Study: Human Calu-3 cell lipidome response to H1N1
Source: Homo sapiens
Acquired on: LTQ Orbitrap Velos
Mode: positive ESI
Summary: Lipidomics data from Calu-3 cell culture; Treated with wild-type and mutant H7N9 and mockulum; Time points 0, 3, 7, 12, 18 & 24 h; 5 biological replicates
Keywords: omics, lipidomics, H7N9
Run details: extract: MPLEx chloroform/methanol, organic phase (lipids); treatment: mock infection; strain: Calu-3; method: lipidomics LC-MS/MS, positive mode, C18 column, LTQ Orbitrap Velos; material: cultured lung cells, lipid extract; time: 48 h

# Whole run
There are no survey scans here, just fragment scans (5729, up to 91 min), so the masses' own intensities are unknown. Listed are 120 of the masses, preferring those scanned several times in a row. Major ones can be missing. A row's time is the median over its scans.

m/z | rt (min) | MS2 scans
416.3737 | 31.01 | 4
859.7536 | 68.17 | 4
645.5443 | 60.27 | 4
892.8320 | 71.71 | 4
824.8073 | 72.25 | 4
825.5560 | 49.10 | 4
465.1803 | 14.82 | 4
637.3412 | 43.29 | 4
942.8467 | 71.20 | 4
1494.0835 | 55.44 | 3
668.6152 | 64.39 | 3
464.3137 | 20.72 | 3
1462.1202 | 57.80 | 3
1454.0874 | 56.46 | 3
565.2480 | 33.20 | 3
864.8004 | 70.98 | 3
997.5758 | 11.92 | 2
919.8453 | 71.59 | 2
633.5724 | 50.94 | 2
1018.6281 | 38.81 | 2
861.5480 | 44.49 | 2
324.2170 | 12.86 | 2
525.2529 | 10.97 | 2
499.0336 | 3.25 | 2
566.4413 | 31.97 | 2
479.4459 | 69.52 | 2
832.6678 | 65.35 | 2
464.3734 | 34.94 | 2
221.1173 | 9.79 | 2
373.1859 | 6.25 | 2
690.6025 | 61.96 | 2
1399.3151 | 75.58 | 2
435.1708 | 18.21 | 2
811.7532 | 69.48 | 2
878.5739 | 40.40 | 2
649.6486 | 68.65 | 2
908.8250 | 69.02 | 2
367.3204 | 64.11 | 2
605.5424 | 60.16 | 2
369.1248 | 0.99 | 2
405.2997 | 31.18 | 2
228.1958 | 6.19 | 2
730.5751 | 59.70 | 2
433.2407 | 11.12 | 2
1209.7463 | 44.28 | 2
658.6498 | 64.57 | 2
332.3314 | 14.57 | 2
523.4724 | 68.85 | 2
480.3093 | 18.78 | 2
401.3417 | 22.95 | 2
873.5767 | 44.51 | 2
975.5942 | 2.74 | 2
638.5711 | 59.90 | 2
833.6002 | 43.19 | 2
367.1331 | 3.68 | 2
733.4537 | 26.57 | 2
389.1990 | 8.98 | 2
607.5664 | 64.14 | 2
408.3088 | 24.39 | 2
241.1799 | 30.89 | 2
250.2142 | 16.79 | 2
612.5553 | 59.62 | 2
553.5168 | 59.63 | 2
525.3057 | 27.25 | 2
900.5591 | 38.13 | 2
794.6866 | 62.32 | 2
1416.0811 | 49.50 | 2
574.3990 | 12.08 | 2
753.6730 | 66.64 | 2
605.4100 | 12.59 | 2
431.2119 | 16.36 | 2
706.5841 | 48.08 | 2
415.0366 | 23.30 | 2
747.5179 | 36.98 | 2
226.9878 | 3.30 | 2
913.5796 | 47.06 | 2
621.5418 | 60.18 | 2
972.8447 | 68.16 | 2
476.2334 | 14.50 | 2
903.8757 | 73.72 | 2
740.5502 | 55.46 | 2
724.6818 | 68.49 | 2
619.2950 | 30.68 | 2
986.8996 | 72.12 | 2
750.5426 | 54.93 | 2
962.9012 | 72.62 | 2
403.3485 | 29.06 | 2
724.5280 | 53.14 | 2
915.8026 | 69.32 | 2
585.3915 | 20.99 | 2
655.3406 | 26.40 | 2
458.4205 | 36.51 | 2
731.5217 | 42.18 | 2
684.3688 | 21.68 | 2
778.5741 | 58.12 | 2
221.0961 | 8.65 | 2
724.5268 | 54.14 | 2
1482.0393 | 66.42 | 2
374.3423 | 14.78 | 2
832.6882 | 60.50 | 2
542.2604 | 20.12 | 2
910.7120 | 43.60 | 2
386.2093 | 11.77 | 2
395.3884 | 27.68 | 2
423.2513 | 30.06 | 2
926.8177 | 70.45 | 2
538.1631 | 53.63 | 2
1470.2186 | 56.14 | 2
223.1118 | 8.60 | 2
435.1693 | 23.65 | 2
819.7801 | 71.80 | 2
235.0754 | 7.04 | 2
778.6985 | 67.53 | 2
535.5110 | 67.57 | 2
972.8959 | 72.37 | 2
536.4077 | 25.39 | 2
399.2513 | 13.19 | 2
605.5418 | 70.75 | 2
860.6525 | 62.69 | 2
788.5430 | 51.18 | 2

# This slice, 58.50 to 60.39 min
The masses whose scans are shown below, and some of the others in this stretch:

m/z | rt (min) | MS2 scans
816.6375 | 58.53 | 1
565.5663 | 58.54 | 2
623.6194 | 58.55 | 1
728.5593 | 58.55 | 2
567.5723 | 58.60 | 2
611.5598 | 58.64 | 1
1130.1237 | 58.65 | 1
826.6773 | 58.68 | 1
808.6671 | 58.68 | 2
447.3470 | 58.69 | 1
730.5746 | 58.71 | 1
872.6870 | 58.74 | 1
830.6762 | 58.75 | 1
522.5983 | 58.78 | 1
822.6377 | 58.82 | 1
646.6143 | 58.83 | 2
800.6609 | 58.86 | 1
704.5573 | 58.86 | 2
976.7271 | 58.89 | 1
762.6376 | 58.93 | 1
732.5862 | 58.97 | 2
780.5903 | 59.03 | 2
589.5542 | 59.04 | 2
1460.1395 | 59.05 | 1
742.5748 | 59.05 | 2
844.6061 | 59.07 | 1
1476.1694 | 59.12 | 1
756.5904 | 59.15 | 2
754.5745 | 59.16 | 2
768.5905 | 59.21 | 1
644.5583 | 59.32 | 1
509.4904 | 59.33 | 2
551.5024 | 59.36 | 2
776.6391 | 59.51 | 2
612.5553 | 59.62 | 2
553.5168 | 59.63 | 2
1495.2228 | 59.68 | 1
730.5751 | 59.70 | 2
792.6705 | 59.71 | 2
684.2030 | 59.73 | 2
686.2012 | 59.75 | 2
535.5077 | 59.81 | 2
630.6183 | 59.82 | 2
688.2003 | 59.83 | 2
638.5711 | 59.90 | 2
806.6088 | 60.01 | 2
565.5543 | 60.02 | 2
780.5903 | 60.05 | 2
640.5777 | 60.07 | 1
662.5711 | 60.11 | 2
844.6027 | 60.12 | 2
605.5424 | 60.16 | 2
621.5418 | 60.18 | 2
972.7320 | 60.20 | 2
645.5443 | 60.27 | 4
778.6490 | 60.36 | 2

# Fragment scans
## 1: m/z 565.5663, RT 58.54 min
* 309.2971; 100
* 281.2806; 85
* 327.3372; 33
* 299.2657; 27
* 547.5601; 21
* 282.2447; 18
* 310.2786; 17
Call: The ion is C36H73N2O2+. A better scan would help confirm this. Some main peaks are unassigned, so the spectrum may be mixed.

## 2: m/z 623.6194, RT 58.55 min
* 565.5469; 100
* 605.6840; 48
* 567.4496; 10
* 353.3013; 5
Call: Likely inorganic or metal-containing ion. A better scan would help confirm this. (p = 0.78)

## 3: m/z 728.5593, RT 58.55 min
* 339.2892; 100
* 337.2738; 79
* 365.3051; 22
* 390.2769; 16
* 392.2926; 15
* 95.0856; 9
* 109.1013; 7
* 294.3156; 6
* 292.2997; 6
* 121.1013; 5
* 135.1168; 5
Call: Likely formula C41H78NO7P ([M+H]+, ion C41H79NO7P+). (p = 1.00). Likely class: Glycerophospholipids.
Annotated peaks:
  392.2926 C20H43NO4P+
  390.2769 C20H41NO4P+
  365.3051 C23H41O3+
  339.2892 C21H39O3+
  337.2738 C21H37O3+
  294.3156 C20H40N+
  292.2997 C20H38N+
  135.1168 C10H15+
  121.1013 C9H13+
  109.1013 C8H13+
  95.0856 C7H11+

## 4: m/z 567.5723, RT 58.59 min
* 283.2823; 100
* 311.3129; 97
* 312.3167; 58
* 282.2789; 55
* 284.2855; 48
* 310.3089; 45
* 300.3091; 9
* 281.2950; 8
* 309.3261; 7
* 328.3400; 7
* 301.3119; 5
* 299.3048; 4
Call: The ion is C36H73N2O2+. The selected precursor is its M+2 isotope peak.

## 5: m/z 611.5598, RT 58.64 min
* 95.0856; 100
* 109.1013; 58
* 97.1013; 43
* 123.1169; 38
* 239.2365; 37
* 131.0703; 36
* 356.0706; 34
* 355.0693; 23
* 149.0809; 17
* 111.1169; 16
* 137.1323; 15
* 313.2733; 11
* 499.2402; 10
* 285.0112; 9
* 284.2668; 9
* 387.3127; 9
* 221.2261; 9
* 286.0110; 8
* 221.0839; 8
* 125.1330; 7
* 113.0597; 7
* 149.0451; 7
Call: Best ion formula, uncertain: C38H75O5+.
Annotated peaks:
  313.2733 C19H37O3+
  239.2365 C16H31O+
  221.2261 C16H29+
  149.0809 C6H13O4+
  149.0451 C5H9O5+
  137.1323 C10H17+
  131.0703 C6H11O3+
  125.1330 C9H17+
  123.1169 C9H15+
  113.0597 C6H9O2+
  111.1169 C8H15+
  109.1013 C8H13+
  97.1013 C7H13+
  95.0856 C7H11+

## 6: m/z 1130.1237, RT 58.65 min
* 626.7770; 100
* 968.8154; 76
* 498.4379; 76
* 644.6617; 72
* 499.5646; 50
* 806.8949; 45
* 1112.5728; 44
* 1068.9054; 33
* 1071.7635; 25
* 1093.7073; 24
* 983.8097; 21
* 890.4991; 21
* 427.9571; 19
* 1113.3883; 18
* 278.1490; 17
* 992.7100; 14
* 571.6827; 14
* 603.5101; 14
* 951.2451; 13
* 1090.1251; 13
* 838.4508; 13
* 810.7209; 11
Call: Best ion formula, uncertain: C72H145N4O4+. This ion alone may not settle the call. Some main peaks are unassigned, so the spectrum may be mixed.

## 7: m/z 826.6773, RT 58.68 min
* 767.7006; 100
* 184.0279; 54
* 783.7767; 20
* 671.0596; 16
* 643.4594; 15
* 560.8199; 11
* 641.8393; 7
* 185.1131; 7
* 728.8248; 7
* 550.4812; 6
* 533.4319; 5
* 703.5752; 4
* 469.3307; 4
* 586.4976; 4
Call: Best ion formula, uncertain: C48H92NO9+. This ion alone may not settle the call. Some main peaks are unassigned, so the spectrum may be mixed.

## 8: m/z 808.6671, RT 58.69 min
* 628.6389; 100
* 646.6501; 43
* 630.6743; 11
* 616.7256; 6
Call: Likely formula C48H89NO8 ([M+H]+, ion C48H90NO8+). (p = 0.92). Likely class: Sphingolipids. A better scan would help confirm this.
Annotated peaks:
  646.6501 C43H84NO2+
  628.6389 C43H82NO+

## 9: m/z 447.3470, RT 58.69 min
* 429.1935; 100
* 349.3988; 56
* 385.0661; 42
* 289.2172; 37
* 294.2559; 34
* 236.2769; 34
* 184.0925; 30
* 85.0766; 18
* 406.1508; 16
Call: Likely formula C28H46O4 ([M+H]+, ion C28H47O4+).

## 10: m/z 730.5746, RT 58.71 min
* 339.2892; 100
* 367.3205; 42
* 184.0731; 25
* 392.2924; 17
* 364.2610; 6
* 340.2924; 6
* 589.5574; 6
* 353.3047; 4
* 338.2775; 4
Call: The ion is C41H81NO7P+. (p = 0.99). Likely class: Glycerophospholipids.
Annotated peaks:
  589.5574 C39H73O3+
  392.2924 C20H43NO4P+
  367.3205 C23H43O3+
  364.2610 C18H39NO4P+
  353.3047 C22H41O3+
  339.2892 C21H39O3+
  184.0731 C5H15NO4P+

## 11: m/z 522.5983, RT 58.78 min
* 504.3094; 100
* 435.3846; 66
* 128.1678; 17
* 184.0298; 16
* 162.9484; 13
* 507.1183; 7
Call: Best ion formula, uncertain: C36H76N+.

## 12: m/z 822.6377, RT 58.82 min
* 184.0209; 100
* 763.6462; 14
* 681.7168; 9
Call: Best ion formula, uncertain: C48H89NO7P+.

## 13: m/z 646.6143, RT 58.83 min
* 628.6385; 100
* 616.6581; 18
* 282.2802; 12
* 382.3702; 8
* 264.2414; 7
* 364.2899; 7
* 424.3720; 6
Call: The ion is C42H80NO3+. A better scan would help confirm this. Some main peaks are unassigned, so the spectrum may be mixed.

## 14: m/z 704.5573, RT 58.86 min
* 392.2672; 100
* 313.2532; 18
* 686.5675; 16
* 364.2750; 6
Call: The ion is C39H79NO7P+. (p = 0.97). Likely class: Glycerophospholipids. A better scan would help confirm this.
Annotated peaks:
  313.2532 C22H33O+

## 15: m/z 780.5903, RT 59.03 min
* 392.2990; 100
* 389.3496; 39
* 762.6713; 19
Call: Best ion formula, uncertain: C45H83NO7P+.

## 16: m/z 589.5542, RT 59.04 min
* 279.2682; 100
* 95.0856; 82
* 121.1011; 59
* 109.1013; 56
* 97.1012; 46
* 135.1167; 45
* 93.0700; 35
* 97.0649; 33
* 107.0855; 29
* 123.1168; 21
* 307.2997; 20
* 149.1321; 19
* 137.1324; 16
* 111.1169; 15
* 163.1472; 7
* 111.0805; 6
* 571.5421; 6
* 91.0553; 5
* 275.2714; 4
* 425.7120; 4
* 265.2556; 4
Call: Likely formula C39H72O3 ([M+H]+, ion C39H73O3+). (p = 0.89).
Annotated peaks:
  571.5421 C39H71O2+ loss of H2O
  307.2997 C21H39O+
  279.2682 C19H35O+
  163.1472 C12H19+
  149.1321 C11H17+
  137.1324 C10H17+
  135.1167 C10H15+
  123.1168 C9H15+
  121.1011 C9H13+
  111.1169 C8H15+
  111.0805 C7H11O+
  109.1013 C8H13+
  107.0855 C8H11+
  97.1012 C7H13+
  97.0649 C6H9O+
  95.0856 C7H11+
  93.0700 C7H9+

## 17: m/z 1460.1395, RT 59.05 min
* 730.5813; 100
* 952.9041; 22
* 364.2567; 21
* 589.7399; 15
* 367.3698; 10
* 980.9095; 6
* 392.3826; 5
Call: The ion is C82H161N2O14P2+. This ion alone may not settle the call. Some main peaks are unassigned, so the spectrum may be mixed.

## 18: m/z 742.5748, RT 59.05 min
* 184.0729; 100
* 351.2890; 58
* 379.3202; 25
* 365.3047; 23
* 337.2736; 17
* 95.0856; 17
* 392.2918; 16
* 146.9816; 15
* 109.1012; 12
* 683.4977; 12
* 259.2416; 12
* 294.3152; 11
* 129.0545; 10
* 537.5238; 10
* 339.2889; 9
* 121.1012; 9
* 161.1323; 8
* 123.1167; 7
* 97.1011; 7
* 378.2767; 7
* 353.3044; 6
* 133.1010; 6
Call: Best ion formula, uncertain: C42H81NO7P+. (p = 0.86).
Annotated peaks:
  683.4977 C39H72O7P+ loss of C3H9N
  537.5238 C35H69O3+
  392.2918 C20H43NO4P+
  379.3202 C24H43O3+
  378.2767 C19H41NO4P+
  365.3047 C23H41O3+
  353.3044 C22H41O3+
  351.2890 C22H39O3+
  339.2889 C21H39O3+
  337.2736 C21H37O3+
  294.3152 C20H40N+
  259.2416 C19H31+
  184.0729 C5H15NO4P+
  161.1323 C12H17+
  133.1010 C10H13+
  129.0545 C6H9O3+
  123.1167 C9H15+
  121.1012 C9H13+
  109.1012 C8H13+
  97.1011 C7H13+
  95.0856 C7H11+

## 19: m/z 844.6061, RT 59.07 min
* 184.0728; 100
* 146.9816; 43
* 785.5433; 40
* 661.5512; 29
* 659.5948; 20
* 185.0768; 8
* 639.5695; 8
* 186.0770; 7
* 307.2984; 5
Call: Best ion formula, uncertain: C46H87NO10P+. (p = 0.66).
Annotated peaks:
  661.5512 C38H78O6P+
  659.5948 C43H79O4+
  639.5695 C43H75O3+
  307.2984 C21H39O+
  184.0728 C5H15NO4P+

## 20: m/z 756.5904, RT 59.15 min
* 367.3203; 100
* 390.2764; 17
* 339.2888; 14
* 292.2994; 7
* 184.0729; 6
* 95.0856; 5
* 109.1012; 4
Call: The ion is C43H83NO7P+. (p = 0.99). Likely class: Glycerophospholipids.
Annotated peaks:
  390.2764 C20H41NO4P+
  367.3203 C23H43O3+
  339.2888 C21H39O3+
  292.2994 C20H38N+
  184.0729 C5H15NO4P+
  109.1012 C8H13+
  95.0856 C7H11+

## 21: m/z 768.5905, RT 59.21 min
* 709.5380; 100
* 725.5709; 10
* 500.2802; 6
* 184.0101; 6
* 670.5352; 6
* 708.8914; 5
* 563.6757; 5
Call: A weak lead: PC 36:2, C44H84NO8P, [M+H-H2O]+. (p = 0.68).
Annotated peaks:
  725.5709 C42H80NO6P+•
  709.5380 C41H76NO6P+•
  670.5352 C42H73NO3P+

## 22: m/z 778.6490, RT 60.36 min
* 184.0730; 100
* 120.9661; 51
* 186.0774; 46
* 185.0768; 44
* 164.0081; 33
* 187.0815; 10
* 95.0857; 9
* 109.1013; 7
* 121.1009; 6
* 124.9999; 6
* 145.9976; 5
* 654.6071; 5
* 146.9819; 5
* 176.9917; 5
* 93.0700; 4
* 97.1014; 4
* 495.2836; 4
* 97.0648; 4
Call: By mass alone: 121.1009 C9H13+, 109.1013 C8H13+, 95.0857 C7H11+. No formula scored well. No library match.

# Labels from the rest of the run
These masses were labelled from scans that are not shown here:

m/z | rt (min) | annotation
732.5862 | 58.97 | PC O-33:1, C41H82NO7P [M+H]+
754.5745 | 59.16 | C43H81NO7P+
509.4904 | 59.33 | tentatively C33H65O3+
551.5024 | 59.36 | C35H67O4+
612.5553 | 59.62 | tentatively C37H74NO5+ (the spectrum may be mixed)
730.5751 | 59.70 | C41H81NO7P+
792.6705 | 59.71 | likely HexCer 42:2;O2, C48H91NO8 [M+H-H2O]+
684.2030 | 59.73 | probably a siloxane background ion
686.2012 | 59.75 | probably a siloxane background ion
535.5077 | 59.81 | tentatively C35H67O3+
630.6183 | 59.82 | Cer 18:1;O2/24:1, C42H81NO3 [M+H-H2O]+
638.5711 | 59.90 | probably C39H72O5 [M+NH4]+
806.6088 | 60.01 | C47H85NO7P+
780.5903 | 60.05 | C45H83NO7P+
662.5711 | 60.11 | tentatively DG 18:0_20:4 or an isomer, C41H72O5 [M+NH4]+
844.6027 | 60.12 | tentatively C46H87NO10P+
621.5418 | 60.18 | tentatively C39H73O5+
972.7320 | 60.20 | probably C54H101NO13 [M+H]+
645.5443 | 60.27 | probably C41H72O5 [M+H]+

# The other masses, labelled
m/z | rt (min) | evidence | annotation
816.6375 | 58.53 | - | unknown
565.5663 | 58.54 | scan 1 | probably C36H73N2O2+ (the spectrum may be mixed)
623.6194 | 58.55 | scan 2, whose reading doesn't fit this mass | unknown
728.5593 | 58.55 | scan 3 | probably C41H78NO7P [M+H]+
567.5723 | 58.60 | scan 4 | perhaps an isotope peak of C36H73N2O2+
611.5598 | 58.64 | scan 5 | tentatively C38H75O5+
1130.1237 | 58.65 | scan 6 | tentatively C72H145N4O4+ (the spectrum may be mixed)
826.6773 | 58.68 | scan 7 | tentatively C48H92NO9+ (the spectrum may be mixed)
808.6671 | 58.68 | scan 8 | probably C48H89NO8 [M+H]+
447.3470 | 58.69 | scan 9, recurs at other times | probably C28H46O4 [M+H]+ (perhaps background, or a peak's tail)
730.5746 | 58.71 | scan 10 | C41H81NO7P+
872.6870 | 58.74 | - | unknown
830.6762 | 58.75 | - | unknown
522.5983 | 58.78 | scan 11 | tentatively C36H76N+
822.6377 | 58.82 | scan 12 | tentatively C48H89NO7P+
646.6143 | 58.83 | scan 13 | probably C42H80NO3+ (the spectrum may be mixed)
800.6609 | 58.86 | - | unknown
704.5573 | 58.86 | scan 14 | probably C39H79NO7P+
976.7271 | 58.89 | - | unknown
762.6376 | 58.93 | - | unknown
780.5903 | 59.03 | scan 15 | tentatively C45H83NO7P+
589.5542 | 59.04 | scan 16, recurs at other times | probably C39H72O3 [M+H]+ (perhaps background, or a peak's tail)
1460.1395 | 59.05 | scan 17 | probably C82H161N2O14P2+ (the spectrum may be mixed)
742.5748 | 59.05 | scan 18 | tentatively C42H81NO7P+
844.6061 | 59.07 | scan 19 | tentatively C46H87NO10P+
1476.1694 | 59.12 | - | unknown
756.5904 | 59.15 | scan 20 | C43H83NO7P+
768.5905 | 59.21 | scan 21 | tentatively PC 36:2, C44H84NO8P [M+H-H2O]+
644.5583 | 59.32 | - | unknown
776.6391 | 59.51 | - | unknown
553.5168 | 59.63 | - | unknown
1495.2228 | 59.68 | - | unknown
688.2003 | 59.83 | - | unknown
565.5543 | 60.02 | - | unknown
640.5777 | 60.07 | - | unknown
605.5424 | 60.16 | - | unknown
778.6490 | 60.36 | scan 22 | unknown